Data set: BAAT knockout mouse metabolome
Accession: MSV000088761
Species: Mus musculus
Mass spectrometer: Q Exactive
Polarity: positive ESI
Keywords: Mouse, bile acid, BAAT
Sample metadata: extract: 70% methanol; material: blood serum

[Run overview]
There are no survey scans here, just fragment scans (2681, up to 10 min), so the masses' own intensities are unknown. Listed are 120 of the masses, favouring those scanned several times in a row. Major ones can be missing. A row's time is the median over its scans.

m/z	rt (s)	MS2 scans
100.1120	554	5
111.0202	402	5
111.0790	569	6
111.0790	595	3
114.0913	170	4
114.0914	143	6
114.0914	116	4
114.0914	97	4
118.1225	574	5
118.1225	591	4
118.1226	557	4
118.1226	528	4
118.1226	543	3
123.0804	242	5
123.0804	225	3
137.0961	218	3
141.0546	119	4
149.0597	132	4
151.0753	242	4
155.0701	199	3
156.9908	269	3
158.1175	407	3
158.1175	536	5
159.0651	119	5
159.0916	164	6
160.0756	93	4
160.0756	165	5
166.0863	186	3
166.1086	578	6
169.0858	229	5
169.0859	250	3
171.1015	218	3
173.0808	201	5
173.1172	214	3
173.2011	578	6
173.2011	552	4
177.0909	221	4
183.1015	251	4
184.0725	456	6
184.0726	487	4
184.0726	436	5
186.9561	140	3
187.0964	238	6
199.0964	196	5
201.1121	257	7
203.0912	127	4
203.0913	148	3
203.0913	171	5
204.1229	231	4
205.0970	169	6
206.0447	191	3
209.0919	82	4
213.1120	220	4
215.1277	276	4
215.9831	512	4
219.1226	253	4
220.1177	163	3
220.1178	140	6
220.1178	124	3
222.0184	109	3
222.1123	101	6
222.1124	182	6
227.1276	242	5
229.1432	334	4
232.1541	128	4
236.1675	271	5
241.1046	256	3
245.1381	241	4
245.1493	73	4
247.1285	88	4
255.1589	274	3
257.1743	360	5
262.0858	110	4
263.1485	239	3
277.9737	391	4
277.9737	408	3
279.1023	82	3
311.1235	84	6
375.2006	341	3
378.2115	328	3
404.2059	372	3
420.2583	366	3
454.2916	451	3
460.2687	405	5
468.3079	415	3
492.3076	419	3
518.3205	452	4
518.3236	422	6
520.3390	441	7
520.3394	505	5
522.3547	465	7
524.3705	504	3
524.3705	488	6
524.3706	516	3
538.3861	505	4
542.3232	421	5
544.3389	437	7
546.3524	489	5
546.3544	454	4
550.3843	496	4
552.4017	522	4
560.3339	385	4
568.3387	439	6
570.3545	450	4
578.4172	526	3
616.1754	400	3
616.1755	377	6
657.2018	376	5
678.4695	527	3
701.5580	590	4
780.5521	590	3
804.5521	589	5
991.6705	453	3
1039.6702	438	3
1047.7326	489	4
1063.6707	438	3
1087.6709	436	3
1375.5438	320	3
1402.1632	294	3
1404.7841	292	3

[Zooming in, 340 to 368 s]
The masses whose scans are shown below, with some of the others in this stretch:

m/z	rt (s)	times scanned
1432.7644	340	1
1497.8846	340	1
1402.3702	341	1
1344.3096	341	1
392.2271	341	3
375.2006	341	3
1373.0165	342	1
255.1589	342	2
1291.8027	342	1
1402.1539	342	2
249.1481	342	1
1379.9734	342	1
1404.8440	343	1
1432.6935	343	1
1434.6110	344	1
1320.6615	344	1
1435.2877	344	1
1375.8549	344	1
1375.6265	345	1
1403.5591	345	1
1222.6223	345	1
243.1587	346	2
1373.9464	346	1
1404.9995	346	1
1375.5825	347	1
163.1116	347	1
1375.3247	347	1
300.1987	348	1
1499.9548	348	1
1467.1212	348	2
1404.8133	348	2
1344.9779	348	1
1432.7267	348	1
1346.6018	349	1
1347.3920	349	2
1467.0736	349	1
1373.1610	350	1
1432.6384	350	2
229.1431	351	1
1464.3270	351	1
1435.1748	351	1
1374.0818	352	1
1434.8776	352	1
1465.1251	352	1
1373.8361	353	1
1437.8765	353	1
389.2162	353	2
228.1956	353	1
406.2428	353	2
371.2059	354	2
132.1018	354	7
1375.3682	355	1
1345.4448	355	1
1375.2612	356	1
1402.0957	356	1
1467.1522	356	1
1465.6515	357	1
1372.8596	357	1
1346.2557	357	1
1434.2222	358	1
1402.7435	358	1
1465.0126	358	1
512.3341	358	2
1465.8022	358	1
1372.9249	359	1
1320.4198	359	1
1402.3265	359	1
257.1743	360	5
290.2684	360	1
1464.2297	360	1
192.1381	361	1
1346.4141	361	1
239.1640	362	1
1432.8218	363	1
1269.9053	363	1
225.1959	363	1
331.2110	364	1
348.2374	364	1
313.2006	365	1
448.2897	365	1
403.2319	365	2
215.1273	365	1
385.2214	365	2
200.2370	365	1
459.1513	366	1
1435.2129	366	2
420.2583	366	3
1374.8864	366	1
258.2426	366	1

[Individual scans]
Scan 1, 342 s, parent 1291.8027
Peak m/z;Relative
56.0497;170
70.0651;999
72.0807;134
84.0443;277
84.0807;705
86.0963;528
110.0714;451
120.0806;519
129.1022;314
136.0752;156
Fragments with one fitting formula: 136.0752 C8H10NO+, 129.1022 C6H13N2O+, 120.0806 C8H10N+, 110.0714 C5H8N3+, 86.0963 C5H12N+, 84.0807 C5H10N+, 84.0443 C4H6NO+, 72.0807 C4H10N+, 70.0651 C4H8N+, 56.0497 C3H6N+. Commonly read as 136.0752 (tyrosine immonium), 120.0806 (phenylalanine immonium), 110.0714 (histidine immonium), though other structures fit.

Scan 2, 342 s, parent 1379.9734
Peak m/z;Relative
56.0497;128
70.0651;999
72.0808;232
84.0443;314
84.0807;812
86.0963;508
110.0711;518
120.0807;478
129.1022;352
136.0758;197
Fragments with one fitting formula: 136.0758 C8H10NO+, 129.1022 C6H13N2O+, 120.0807 C8H10N+, 110.0711 C5H8N3+, 86.0963 C5H12N+, 84.0807 C5H10N+, 84.0443 C4H6NO+, 72.0808 C4H10N+, 70.0651 C4H8N+, 56.0497 C3H6N+. Commonly read as 136.0758 (tyrosine immonium), 120.0807 (phenylalanine immonium), 110.0711 (histidine immonium), though other structures fit.

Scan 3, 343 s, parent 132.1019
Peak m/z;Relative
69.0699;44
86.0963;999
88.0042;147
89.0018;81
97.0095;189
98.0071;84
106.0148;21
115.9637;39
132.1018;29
Ion C6H14NO2+, likely [M+H]+ of C6H13NO2; structure open. Class: Carboxylic acids and derivatives.
Ranked candidates for C6H13NO2 [M+H]+:
- Leucine, CC(C)CC(N)C(=O)O, p=13%
- Isoleucine, CCC(C)C(N)C(=O)O, p=6%
- Norleucine, CCCCC(N)C(=O)O, p=4%
- not listed, p=77%
Fragment ions:
- m/z 69.0699 C5H9+ (loss of CH5NO2)
- m/z 86.0963 C5H12N+ (loss of CH2O2)
- m/z 132.1018 C6H14NO2+ (precursor)

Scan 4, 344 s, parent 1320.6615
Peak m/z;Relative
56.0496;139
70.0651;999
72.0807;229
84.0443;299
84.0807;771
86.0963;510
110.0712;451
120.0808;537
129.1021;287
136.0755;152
Fragments with one fitting formula: 136.0755 C8H10NO+, 129.1021 C6H13N2O+, 120.0808 C8H10N+, 110.0712 C5H8N3+, 86.0963 C5H12N+, 84.0807 C5H10N+, 84.0443 C4H6NO+, 72.0807 C4H10N+, 70.0651 C4H8N+, 56.0496 C3H6N+. Commonly read as 136.0755 (tyrosine immonium), 120.0808 (phenylalanine immonium), 110.0712 (histidine immonium), though other structures fit.

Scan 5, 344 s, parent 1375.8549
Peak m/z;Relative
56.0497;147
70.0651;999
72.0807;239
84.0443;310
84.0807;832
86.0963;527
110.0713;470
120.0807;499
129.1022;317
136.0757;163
Fragments with one fitting formula: 136.0757 C8H10NO+, 129.1022 C6H13N2O+, 120.0807 C8H10N+, 110.0713 C5H8N3+, 86.0963 C5H12N+, 84.0807 C5H10N+, 84.0443 C4H6NO+, 72.0807 C4H10N+, 70.0651 C4H8N+, 56.0497 C3H6N+. Commonly read as 136.0757 (tyrosine immonium), 120.0807 (phenylalanine immonium), 110.0713 (histidine immonium), though other structures fit.

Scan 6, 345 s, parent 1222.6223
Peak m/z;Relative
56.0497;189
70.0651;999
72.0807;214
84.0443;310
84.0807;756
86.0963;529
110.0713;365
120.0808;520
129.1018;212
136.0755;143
Fragments with one fitting formula: 136.0755 C8H10NO+, 129.1018 C6H13N2O+, 120.0808 C8H10N+, 110.0713 C5H8N3+, 86.0963 C5H12N+, 84.0807 C5H10N+, 84.0443 C4H6NO+, 72.0807 C4H10N+, 70.0651 C4H8N+, 56.0497 C3H6N+. Commonly read as 120.0808 (phenylalanine immonium), 110.0713 (histidine immonium), 86.0963 (leucine or isoleucine immonium), though other structures fit.

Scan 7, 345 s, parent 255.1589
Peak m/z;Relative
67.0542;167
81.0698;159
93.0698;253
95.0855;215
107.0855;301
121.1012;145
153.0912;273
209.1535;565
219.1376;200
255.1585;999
Ion C14H23O4+, likely [M+H]+ of C14H22O4; structure open.
Fragment ions:
- m/z 67.0542 C5H7+
- m/z 81.0698 C6H9+
- m/z 93.0698 C7H9+
- m/z 95.0855 C7H11+
- m/z 107.0855 C8H11+
- m/z 121.1012 C9H13+
- m/z 153.0912 C9H13O2+
- m/z 209.1535 C13H21O2+ (loss of CH2O2)
- m/z 219.1376 C14H19O2+ (loss of 2 H2O)
- m/z 255.1585 C14H23O4+ (precursor)

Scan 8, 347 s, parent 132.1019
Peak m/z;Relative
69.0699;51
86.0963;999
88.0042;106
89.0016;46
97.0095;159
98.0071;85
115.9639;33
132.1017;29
Ion C6H14NO2+, likely [M+H]+ of C6H13NO2; structure open. Class: Carboxylic acids and derivatives.
Ranked candidates for C6H13NO2 [M+H]+:
- Leucine, CC(C)CC(N)C(=O)O, p=13%
- Isoleucine, CCC(C)C(N)C(=O)O, p=6%
- Norleucine, CCCCC(N)C(=O)O, p=4%
- not listed, p=77%
Fragment ions:
- m/z 69.0699 C5H9+ (loss of CH5NO2)
- m/z 86.0963 C5H12N+ (loss of CH2O2)
- m/z 132.1017 C6H14NO2+ (precursor)

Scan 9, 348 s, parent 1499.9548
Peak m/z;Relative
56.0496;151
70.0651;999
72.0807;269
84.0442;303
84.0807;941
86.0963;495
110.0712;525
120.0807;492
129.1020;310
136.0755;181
Fragments with one fitting formula: 136.0755 C8H10NO+, 129.1020 C6H13N2O+, 120.0807 C8H10N+, 110.0712 C5H8N3+, 86.0963 C5H12N+, 84.0807 C5H10N+, 84.0442 C4H6NO+, 72.0807 C4H10N+, 70.0651 C4H8N+, 56.0496 C3H6N+. Commonly read as 136.0755 (tyrosine immonium), 120.0807 (phenylalanine immonium), 110.0712 (histidine immonium), though other structures fit.

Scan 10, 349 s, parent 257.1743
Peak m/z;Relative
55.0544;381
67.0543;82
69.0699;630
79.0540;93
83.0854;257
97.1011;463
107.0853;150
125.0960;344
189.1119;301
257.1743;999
Ion formula C14H25O4+; adduct and structure open.
Fragment ions:
- m/z 55.0544 C4H7+
- m/z 67.0543 C5H7+
- m/z 69.0699 C5H9+
- m/z 79.0540 C6H7+
- m/z 83.0854 C6H11+
- m/z 97.1011 C7H13+
- m/z 107.0853 C8H11+
- m/z 125.0960 C8H13O+
- m/z 189.1119 C9H17O4+ (loss of C5H8)
- m/z 257.1743 C14H25O4+ (precursor)

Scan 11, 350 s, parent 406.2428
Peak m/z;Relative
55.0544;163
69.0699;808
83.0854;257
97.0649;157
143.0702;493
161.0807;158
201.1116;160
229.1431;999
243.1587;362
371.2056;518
Ion C19H36NO8+, likely [M+NH4]+ of C19H32O8; structure open.
Fragment ions:
- m/z 55.0544 C4H7+
- m/z 69.0699 C5H9+
- m/z 83.0854 C6H11+
- m/z 97.0649 C6H9O+
- m/z 143.0702 C7H11O3+
- m/z 161.0807 C7H13O4+
- m/z 201.1116 C10H17O4+
- m/z 229.1431 C12H21O4+
- m/z 243.1587 C13H23O4+
- m/z 371.2056 C19H31O7+ (loss of H2O + NH3)

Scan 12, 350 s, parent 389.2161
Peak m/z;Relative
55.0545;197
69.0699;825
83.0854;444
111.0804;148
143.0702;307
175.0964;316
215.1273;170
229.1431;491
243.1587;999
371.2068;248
Elutes with scan 11, and the two masses fit one molecule, C19H32O8, as [M+NH4]+ there and [M+H]+ here. The ion is then C19H33O8+.
Fragment ions:
- m/z 55.0545 C4H7+
- m/z 69.0699 C5H9+
- m/z 83.0854 C6H11+
- m/z 111.0804 C7H11O+
- m/z 143.0702 C7H11O3+
- m/z 175.0964 C8H15O4+
- m/z 215.1273 C11H19O4+
- m/z 229.1431 C12H21O4+
- m/z 243.1587 C13H23O4+
- m/z 371.2068 C19H31O7+ (loss of H2O)

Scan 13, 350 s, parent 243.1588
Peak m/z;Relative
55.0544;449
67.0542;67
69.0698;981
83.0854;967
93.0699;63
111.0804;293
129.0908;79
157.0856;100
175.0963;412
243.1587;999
Ion formula C13H23O4+; adduct and structure open.
Fragment ions:
- m/z 55.0544 C4H7+
- m/z 67.0542 C5H7+
- m/z 69.0698 C5H9+
- m/z 83.0854 C6H11+
- m/z 93.0699 C7H9+
- m/z 111.0804 C7H11O+
- m/z 129.0908 C7H13O2+
- m/z 157.0856 C8H13O3+ (loss of C5H10O)
- m/z 175.0963 C8H15O4+ (loss of C5H8)
- m/z 243.1587 C13H23O4+ (precursor)

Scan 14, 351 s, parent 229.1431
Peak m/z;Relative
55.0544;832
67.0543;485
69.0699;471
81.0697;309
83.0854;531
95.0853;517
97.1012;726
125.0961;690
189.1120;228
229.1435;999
Ion formula C12H21O4+; adduct and structure open.
Ranked candidates for C12H20O4 [M+H]+:
- 1,5-dioxacyclotetradecane-6,14-dione, O=C1CCCCCCCC(=O)OCCCO1, p=35%
- 2-methyl-1,4-dioxacyclotridecane-5,13-dione, CC1COC(=O)CCCCCCCC(=O)O1, p=12%
- not listed, p=53%
Fragment ions:
- m/z 55.0544 C4H7+
- m/z 67.0543 C5H7+
- m/z 69.0699 C5H9+
- m/z 81.0697 C6H9+
- m/z 83.0854 C6H11+
- m/z 95.0853 C7H11+
- m/z 97.1012 C7H13+
- m/z 125.0961 C8H13O+
- m/z 189.1120 C9H17O4+ (loss of C3H4)
- m/z 229.1435 C12H21O4+ (precursor)

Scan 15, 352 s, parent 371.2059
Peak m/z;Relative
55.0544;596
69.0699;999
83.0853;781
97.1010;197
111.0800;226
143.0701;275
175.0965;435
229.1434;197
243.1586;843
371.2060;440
Appears at about the same time as scan 11, and the two masses fit one molecule, C19H32O8, as [M+NH4]+ there and [M+H-H2O]+ here. That would make the ion C19H31O7+.
Fragment ions:
- m/z 55.0544 C4H7+
- m/z 69.0699 C5H9+
- m/z 83.0853 C6H11+
- m/z 97.1010 C7H13+
- m/z 111.0800 C7H11O+
- m/z 143.0701 C7H11O3+
- m/z 175.0965 C8H15O4+
- m/z 229.1434 C12H21O4+
- m/z 243.1586 C13H23O4+
- m/z 371.2060 C19H31O7+ (precursor)

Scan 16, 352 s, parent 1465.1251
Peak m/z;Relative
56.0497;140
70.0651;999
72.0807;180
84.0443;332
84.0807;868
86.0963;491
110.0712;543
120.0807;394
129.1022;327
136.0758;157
Fragments with one fitting formula: 136.0758 C8H10NO+, 129.1022 C6H13N2O+, 120.0807 C8H10N+, 110.0712 C5H8N3+, 86.0963 C5H12N+, 84.0807 C5H10N+, 84.0443 C4H6NO+, 72.0807 C4H10N+, 70.0651 C4H8N+, 56.0497 C3H6N+. Commonly read as 136.0758 (tyrosine immonium), 120.0807 (phenylalanine immonium), 110.0712 (histidine immonium), though other structures fit.

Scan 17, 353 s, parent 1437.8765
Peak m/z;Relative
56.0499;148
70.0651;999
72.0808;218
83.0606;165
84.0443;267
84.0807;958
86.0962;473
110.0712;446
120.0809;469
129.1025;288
Fragments with one fitting formula: 129.1025 C6H13N2O+, 120.0809 C8H10N+, 110.0712 C5H8N3+, 86.0962 C5H12N+, 84.0807 C5H10N+, 84.0443 C4H6NO+, 83.0606 C4H7N2+, 72.0808 C4H10N+, 70.0651 C4H8N+, 56.0499 C3H6N+. Commonly read as 120.0809 (phenylalanine immonium), 110.0712 (histidine immonium), 86.0962 (leucine or isoleucine immonium), though other structures fit.

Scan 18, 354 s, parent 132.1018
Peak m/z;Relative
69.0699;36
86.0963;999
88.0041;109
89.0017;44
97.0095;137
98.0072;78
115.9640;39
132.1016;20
Ion C6H14NO2+, likely [M+H]+ of C6H13NO2; structure open. Class: Carboxylic acids and derivatives.
Ranked candidates for C6H13NO2 [M+H]+:
- Leucine, CC(C)CC(N)C(=O)O, p=13%
- Isoleucine, CCC(C)C(N)C(=O)O, p=6%
- Norleucine, CCCCC(N)C(=O)O, p=4%
- not listed, p=77%
Fragment ions:
- m/z 86.0963 C5H12N+ (loss of CH2O2)
- m/z 132.1016 C6H14NO2+ (precursor)

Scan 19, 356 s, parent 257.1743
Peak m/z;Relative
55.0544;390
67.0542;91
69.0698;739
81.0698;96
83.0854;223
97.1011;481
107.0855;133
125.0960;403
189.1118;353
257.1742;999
Level 3: related to the [M+H]+ ion of Azelaic acid, O=C(O)CCCCCCCC(=O)O, with +C5H8 (+68.0626 Da). 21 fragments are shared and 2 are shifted. So [M+H]+ of C14H24O4. The formula is firmer than the structure.
Fragment ions:
- m/z 55.0544 C4H7+
- m/z 67.0542 C5H7+
- m/z 69.0698 C5H9+
- m/z 81.0698 C6H9+
- m/z 83.0854 C6H11+
- m/z 97.1011 C7H13+
- m/z 107.0855 C8H11+
- m/z 125.0960 C8H13O+
- m/z 189.1118 C9H17O4+ (loss of C5H8)
- m/z 257.1742 C14H25O4+ (precursor)

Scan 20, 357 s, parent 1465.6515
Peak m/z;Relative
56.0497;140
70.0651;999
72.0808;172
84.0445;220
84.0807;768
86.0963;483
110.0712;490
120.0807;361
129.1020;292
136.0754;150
Fragments with one fitting formula: 136.0754 C8H10NO+, 129.1020 C6H13N2O+, 120.0807 C8H10N+, 110.0712 C5H8N3+, 86.0963 C5H12N+, 84.0807 C5H10N+, 84.0445 C4H6NO+, 72.0808 C4H10N+, 70.0651 C4H8N+, 56.0497 C3H6N+. Commonly read as 136.0754 (tyrosine immonium), 120.0807 (phenylalanine immonium), 110.0712 (histidine immonium), though other structures fit.

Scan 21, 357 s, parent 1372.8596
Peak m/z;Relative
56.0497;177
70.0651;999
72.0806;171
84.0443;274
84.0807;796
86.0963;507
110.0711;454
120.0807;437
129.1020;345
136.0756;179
Fragments with one fitting formula: 136.0756 C8H10NO+, 129.1020 C6H13N2O+, 120.0807 C8H10N+, 110.0711 C5H8N3+, 86.0963 C5H12N+, 84.0807 C5H10N+, 84.0443 C4H6NO+, 72.0806 C4H10N+, 70.0651 C4H8N+, 56.0497 C3H6N+. Commonly read as 136.0756 (tyrosine immonium), 120.0807 (phenylalanine immonium), 110.0711 (histidine immonium), though other structures fit.

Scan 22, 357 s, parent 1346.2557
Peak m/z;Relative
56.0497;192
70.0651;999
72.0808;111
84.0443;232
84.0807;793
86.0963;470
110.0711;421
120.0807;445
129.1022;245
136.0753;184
Fragments with one fitting formula: 136.0753 C8H10NO+, 129.1022 C6H13N2O+, 120.0807 C8H10N+, 110.0711 C5H8N3+, 86.0963 C5H12N+, 84.0807 C5H10N+, 84.0443 C4H6NO+, 72.0808 C4H10N+, 70.0651 C4H8N+, 56.0497 C3H6N+. Commonly read as 136.0753 (tyrosine immonium), 120.0807 (phenylalanine immonium), 110.0711 (histidine immonium), though other structures fit.

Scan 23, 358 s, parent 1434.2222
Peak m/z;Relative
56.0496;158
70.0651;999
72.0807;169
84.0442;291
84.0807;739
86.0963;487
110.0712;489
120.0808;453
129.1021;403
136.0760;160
Fragments with one fitting formula: 136.0760 C8H10NO+, 129.1021 C6H13N2O+, 120.0808 C8H10N+, 110.0712 C5H8N3+, 86.0963 C5H12N+, 84.0807 C5H10N+, 84.0442 C4H6NO+, 72.0807 C4H10N+, 70.0651 C4H8N+, 56.0496 C3H6N+. Commonly read as 136.0760 (tyrosine immonium), 120.0808 (phenylalanine immonium), 110.0712 (histidine immonium), though other structures fit.

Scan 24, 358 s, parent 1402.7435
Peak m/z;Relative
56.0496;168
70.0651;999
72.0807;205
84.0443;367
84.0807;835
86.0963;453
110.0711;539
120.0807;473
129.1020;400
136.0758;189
Fragments with one fitting formula: 136.0758 C8H10NO+, 129.1020 C6H13N2O+, 120.0807 C8H10N+, 110.0711 C5H8N3+, 86.0963 C5H12N+, 84.0807 C5H10N+, 84.0443 C4H6NO+, 72.0807 C4H10N+, 70.0651 C4H8N+, 56.0496 C3H6N+. Commonly read as 136.0758 (tyrosine immonium), 120.0807 (phenylalanine immonium), 110.0711 (histidine immonium), though other structures fit.

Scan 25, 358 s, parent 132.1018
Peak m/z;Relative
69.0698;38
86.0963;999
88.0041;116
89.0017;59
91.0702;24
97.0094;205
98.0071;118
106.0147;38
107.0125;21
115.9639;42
Ion C6H14NO2+, likely [M+H]+ of C6H13NO2; structure open. Class: Carboxylic acids and derivatives.
Ranked candidates for C6H13NO2 [M+H]+:
- Leucine, CC(C)CC(N)C(=O)O, p=13%
- Isoleucine, CCC(C)C(N)C(=O)O, p=6%
- Norleucine, CCCCC(N)C(=O)O, p=4%
- not listed, p=77%
Fragment ions:
- m/z 86.0963 C5H12N+ (loss of CH2O2)

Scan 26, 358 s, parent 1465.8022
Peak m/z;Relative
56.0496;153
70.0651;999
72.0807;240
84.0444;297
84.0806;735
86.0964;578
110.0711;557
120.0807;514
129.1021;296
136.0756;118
Fragments with one fitting formula: 136.0756 C8H10NO+, 129.1021 C6H13N2O+, 120.0807 C8H10N+, 110.0711 C5H8N3+, 86.0964 C5H12N+, 84.0806 C5H10N+, 84.0444 C4H6NO+, 72.0807 C4H10N+, 70.0651 C4H8N+, 56.0496 C3H6N+. Commonly read as 120.0807 (phenylalanine immonium), 110.0711 (histidine immonium), 86.0964 (leucine or isoleucine immonium), though other structures fit.

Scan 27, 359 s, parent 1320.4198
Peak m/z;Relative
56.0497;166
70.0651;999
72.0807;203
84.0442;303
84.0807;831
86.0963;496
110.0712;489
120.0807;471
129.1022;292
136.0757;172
Fragments with one fitting formula: 136.0757 C8H10NO+, 129.1022 C6H13N2O+, 120.0807 C8H10N+, 110.0712 C5H8N3+, 86.0963 C5H12N+, 84.0807 C5H10N+, 84.0442 C4H6NO+, 72.0807 C4H10N+, 70.0651 C4H8N+, 56.0497 C3H6N+. Commonly read as 136.0757 (tyrosine immonium), 120.0807 (phenylalanine immonium), 110.0712 (histidine immonium), though other structures fit.

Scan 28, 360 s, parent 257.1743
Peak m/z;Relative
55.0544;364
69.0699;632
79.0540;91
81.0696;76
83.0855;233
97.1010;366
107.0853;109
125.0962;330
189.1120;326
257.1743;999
Ion formula C14H25O4+; adduct and structure open.
Fragment ions:
- m/z 55.0544 C4H7+
- m/z 69.0699 C5H9+
- m/z 79.0540 C6H7+
- m/z 81.0696 C6H9+
- m/z 83.0855 C6H11+
- m/z 97.1010 C7H13+
- m/z 107.0853 C8H11+
- m/z 125.0962 C8H13O+
- m/z 189.1120 C9H17O4+ (loss of C5H8)
- m/z 257.1743 C14H25O4+ (precursor)

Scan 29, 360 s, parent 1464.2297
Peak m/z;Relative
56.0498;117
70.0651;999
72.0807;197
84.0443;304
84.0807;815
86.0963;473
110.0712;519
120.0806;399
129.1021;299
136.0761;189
Fragments with one fitting formula: 136.0761 C8H10NO+, 129.1021 C6H13N2O+, 120.0806 C8H10N+, 110.0712 C5H8N3+, 86.0963 C5H12N+, 84.0807 C5H10N+, 84.0443 C4H6NO+, 72.0807 C4H10N+, 70.0651 C4H8N+, 56.0498 C3H6N+. Commonly read as 136.0761 (tyrosine immonium), 120.0806 (phenylalanine immonium), 110.0712 (histidine immonium), though other structures fit.

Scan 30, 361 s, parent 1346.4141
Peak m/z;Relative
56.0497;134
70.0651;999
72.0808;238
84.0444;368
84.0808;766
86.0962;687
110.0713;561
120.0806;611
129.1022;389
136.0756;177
Fragments with one fitting formula: 136.0756 C8H10NO+, 129.1022 C6H13N2O+, 120.0806 C8H10N+, 110.0713 C5H8N3+, 86.0962 C5H12N+, 84.0808 C5H10N+, 84.0444 C4H6NO+, 72.0808 C4H10N+, 70.0651 C4H8N+, 56.0497 C3H6N+. Commonly read as 136.0756 (tyrosine immonium), 120.0806 (phenylalanine immonium), 110.0713 (histidine immonium), though other structures fit.

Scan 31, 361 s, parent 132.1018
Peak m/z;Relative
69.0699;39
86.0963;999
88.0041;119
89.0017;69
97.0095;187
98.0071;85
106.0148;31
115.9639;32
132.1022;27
Ion C6H14NO2+, likely [M+H]+ of C6H13NO2; structure open. Class: Carboxylic acids and derivatives.
Ranked candidates for C6H13NO2 [M+H]+:
- Leucine, CC(C)CC(N)C(=O)O, p=13%
- Isoleucine, CCC(C)C(N)C(=O)O, p=6%
- Norleucine, CCCCC(N)C(=O)O, p=4%
- not listed, p=77%
Fragment ions:
- m/z 86.0963 C5H12N+ (loss of CH2O2)
- m/z 132.1022 C6H14NO2+ (precursor)

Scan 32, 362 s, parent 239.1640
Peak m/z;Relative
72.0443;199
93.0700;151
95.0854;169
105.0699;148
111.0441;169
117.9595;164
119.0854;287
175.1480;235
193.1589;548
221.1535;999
[M+H]+ of C14H22O3; best candidate, uncertain: 3,4-Dimethyl-5-pentyl-2-furanpropanoic acid, CCCCCc1oc(CCC(=O)O)c(C)c1C.
Ranked candidates for C14H22O3 [M+H]+:
- 3,4-Dimethyl-5-pentyl-2-furanpropanoic acid, CCCCCc1oc(CCC(=O)O)c(C)c1C, p=56%
- not listed, p=44%
Fragment ions:
- m/z 93.0700 C7H9+
- m/z 95.0854 C7H11+
- m/z 105.0699 C8H9+
- m/z 111.0441 C6H7O2+
- m/z 119.0854 C9H11+
- m/z 175.1480 C13H19+ (loss of CH2O2 + H2O)
- m/z 193.1589 C13H21O+ (loss of CH2O2)
- m/z 221.1535 C14H21O2+ (loss of H2O)

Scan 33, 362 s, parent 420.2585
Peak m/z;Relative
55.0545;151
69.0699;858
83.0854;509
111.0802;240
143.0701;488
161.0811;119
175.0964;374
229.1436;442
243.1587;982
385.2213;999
Ion C20H38NO8+, likely [M+NH4]+ of C20H34O8; structure open.
Fragment ions:
- m/z 55.0545 C4H7+
- m/z 69.0699 C5H9+
- m/z 83.0854 C6H11+
- m/z 111.0802 C7H11O+
- m/z 143.0701 C7H11O3+
- m/z 161.0811 C7H13O4+
- m/z 175.0964 C8H15O4+
- m/z 229.1436 C12H21O4+
- m/z 243.1587 C13H23O4+
- m/z 385.2213 C20H33O7+ (loss of H2O + NH3)

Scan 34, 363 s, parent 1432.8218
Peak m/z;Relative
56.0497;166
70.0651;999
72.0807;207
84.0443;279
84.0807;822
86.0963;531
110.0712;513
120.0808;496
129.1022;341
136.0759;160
Fragments with one fitting formula: 136.0759 C8H10NO+, 129.1022 C6H13N2O+, 120.0808 C8H10N+, 110.0712 C5H8N3+, 86.0963 C5H12N+, 84.0807 C5H10N+, 84.0443 C4H6NO+, 72.0807 C4H10N+, 70.0651 C4H8N+, 56.0497 C3H6N+. Commonly read as 136.0759 (tyrosine immonium), 120.0808 (phenylalanine immonium), 110.0712 (histidine immonium), though other structures fit.

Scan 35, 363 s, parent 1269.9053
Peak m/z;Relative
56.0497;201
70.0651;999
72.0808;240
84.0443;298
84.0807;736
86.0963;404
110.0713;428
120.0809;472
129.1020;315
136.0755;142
Fragments with one fitting formula: 136.0755 C8H10NO+, 129.1020 C6H13N2O+, 120.0809 C8H10N+, 110.0713 C5H8N3+, 86.0963 C5H12N+, 84.0807 C5H10N+, 84.0443 C4H6NO+, 72.0808 C4H10N+, 70.0651 C4H8N+, 56.0497 C3H6N+. Commonly read as 120.0809 (phenylalanine immonium), 110.0713 (histidine immonium), 86.0963 (leucine or isoleucine immonium), though other structures fit.

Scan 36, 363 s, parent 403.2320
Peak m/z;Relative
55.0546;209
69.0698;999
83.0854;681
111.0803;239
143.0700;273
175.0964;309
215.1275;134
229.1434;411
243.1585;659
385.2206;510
Comes out with scan 33, and together they fit one molecule, C20H34O8, as [M+NH4]+ there and [M+H]+ here. So this ion is probably C20H35O8+.
Fragment ions:
- m/z 55.0546 C4H7+
- m/z 69.0698 C5H9+
- m/z 83.0854 C6H11+
- m/z 111.0803 C7H11O+
- m/z 143.0700 C7H11O3+
- m/z 175.0964 C8H15O4+
- m/z 215.1275 C11H19O4+
- m/z 229.1434 C12H21O4+
- m/z 243.1585 C13H23O4+
- m/z 385.2206 C20H33O7+ (loss of H2O)

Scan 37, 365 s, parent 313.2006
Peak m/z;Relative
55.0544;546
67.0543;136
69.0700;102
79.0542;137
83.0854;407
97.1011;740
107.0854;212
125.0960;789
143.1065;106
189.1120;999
Ion formula probably C17H29O5+.
Fragment ions:
- m/z 55.0544 C4H7+
- m/z 67.0543 C5H7+
- m/z 69.0700 C5H9+
- m/z 79.0542 C6H7+
- m/z 83.0854 C6H11+
- m/z 97.1011 C7H13+
- m/z 107.0854 C8H11+
- m/z 125.0960 C8H13O+
- m/z 143.1065 C8H15O2+
- m/z 189.1120 C9H17O4+

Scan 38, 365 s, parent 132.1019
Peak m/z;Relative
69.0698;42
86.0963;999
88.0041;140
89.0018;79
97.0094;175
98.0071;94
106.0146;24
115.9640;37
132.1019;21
Ion C6H14NO2+, likely [M+H]+ of C6H13NO2; structure open. Class: Carboxylic acids and derivatives.
Ranked candidates for C6H13NO2 [M+H]+:
- Leucine, CC(C)CC(N)C(=O)O, p=13%
- Isoleucine, CCC(C)C(N)C(=O)O, p=6%
- Norleucine, CCCCC(N)C(=O)O, p=4%
- not listed, p=77%
Fragment ions:
- m/z 69.0698 C5H9+ (loss of CH5NO2)
- m/z 86.0963 C5H12N+ (loss of CH2O2)
- m/z 132.1019 C6H14NO2+ (precursor)

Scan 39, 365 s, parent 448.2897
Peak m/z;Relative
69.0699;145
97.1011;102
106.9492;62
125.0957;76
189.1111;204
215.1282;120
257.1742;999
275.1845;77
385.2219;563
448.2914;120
Ion C22H42NO8+, likely [M+NH4]+ of C22H38O8; structure open.
Ranked candidates for C22H38O8 [M+NH4]+:
- CC(C)(COC(=O)CCCCCCCC(=O)O)COC(=O)CCCCCCC(=O)O (in silico), p=12%
- not listed, p=88%
Fragment ions:
- m/z 69.0699 C5H9+
- m/z 97.1011 C7H13+
- m/z 125.0957 C8H13O+
- m/z 189.1111 C9H17O4+
- m/z 215.1282 C11H19O4+
- m/z 257.1742 C14H25O4+
- m/z 275.1845 C14H27O5+
- m/z 385.2219 C20H33O7+
- m/z 448.2914 C22H42NO8+ (precursor)

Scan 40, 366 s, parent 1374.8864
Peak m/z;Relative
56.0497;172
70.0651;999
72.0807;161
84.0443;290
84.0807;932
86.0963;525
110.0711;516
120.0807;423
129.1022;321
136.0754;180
Fragments with one fitting formula: 136.0754 C8H10NO+, 129.1022 C6H13N2O+, 120.0807 C8H10N+, 110.0711 C5H8N3+, 86.0963 C5H12N+, 84.0807 C5H10N+, 84.0443 C4H6NO+, 72.0807 C4H10N+, 70.0651 C4H8N+, 56.0497 C3H6N+. Commonly read as 136.0754 (tyrosine immonium), 120.0807 (phenylalanine immonium), 110.0711 (histidine immonium), though other structures fit.

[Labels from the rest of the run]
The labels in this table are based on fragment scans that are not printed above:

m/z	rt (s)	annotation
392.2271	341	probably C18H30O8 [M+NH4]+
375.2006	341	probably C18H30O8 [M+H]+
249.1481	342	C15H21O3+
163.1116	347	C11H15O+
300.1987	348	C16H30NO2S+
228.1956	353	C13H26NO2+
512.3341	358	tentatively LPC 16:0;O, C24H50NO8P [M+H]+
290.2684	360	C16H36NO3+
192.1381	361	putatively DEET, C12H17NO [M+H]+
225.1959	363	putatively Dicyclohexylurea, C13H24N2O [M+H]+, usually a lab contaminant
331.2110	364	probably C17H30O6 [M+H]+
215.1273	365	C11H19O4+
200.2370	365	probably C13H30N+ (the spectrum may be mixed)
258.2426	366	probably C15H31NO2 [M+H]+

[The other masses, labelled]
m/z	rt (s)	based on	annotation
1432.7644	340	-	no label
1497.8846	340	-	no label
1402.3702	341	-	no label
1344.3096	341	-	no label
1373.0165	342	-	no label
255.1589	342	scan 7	probably C14H22O4 [M+H]+
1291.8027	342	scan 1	no label
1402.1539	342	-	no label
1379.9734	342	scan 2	no label
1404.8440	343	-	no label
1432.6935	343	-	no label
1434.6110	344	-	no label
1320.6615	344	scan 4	no label
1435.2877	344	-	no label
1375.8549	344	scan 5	no label
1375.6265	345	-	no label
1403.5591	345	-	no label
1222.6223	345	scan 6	no label
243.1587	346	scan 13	C13H23O4+
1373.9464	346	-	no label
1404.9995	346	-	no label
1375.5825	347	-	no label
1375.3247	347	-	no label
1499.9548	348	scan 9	no label
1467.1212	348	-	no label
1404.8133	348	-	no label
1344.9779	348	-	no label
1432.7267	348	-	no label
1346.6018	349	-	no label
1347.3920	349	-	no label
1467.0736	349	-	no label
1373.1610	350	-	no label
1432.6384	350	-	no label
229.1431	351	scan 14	C12H21O4+
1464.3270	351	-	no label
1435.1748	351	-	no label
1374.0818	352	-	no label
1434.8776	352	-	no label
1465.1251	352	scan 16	no label
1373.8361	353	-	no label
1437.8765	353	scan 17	no label
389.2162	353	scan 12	probably C19H32O8 [M+H]+
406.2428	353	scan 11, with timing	probably [M+NH4]+ of the molecule that gives 389.2162 (C19H32O8)
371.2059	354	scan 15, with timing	probably [M+H-H2O]+ of the molecule that gives 389.2162 (C19H32O8)
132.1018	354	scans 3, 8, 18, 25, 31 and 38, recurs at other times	probably C6H13NO2 [M+H]+ (perhaps background, or a peak's tail)
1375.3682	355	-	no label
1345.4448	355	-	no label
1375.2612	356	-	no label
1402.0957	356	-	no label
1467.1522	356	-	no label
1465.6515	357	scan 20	no label
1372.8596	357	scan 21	no label
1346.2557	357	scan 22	no label
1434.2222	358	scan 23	no label
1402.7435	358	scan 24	no label
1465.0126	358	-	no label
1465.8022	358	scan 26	no label
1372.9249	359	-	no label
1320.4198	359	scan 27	no label
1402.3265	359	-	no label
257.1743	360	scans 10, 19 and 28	probably C14H24O4 [M+H]+
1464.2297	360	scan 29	no label
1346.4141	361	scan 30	no label
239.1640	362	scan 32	tentatively 3,4-Dimethyl-5-pentyl-2-furanpropanoic acid, C14H22O3 [M+H]+
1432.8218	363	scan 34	no label
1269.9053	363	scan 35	no label
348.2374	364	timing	probably [M+NH4]+ of the molecule that gives 331.2110 (C17H30O6)
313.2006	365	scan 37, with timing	probably [M+H-H2O]+ of the molecule that gives 331.2110 (C17H30O6)
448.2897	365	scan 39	probably C22H38O8 [M+NH4]+
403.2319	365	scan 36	probably C20H34O8 [M+H]+
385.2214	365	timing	probably [M+H-H2O]+ of the molecule that gives 403.2319 (C20H34O8)
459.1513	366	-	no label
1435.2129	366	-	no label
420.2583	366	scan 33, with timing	probably [M+NH4]+ of the molecule that gives 403.2319 (C20H34O8)
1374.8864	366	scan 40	no label

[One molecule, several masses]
- At 353 s, 3 masses probably come from one molecule, C19H32O8: 389.2162 [M+H]+, 406.2428 [M+NH4]+ and 371.2059 [M+H-H2O]+.
- At 364 s, 3 masses probably come from one molecule, C17H30O6: 331.2110 [M+H]+, 348.2374 [M+NH4]+ and 313.2006 [M+H-H2O]+.
- At 365 s, 3 masses probably come from one molecule, C20H34O8: 403.2319 [M+H]+, 420.2583 [M+NH4]+ and 385.2214 [M+H-H2O]+.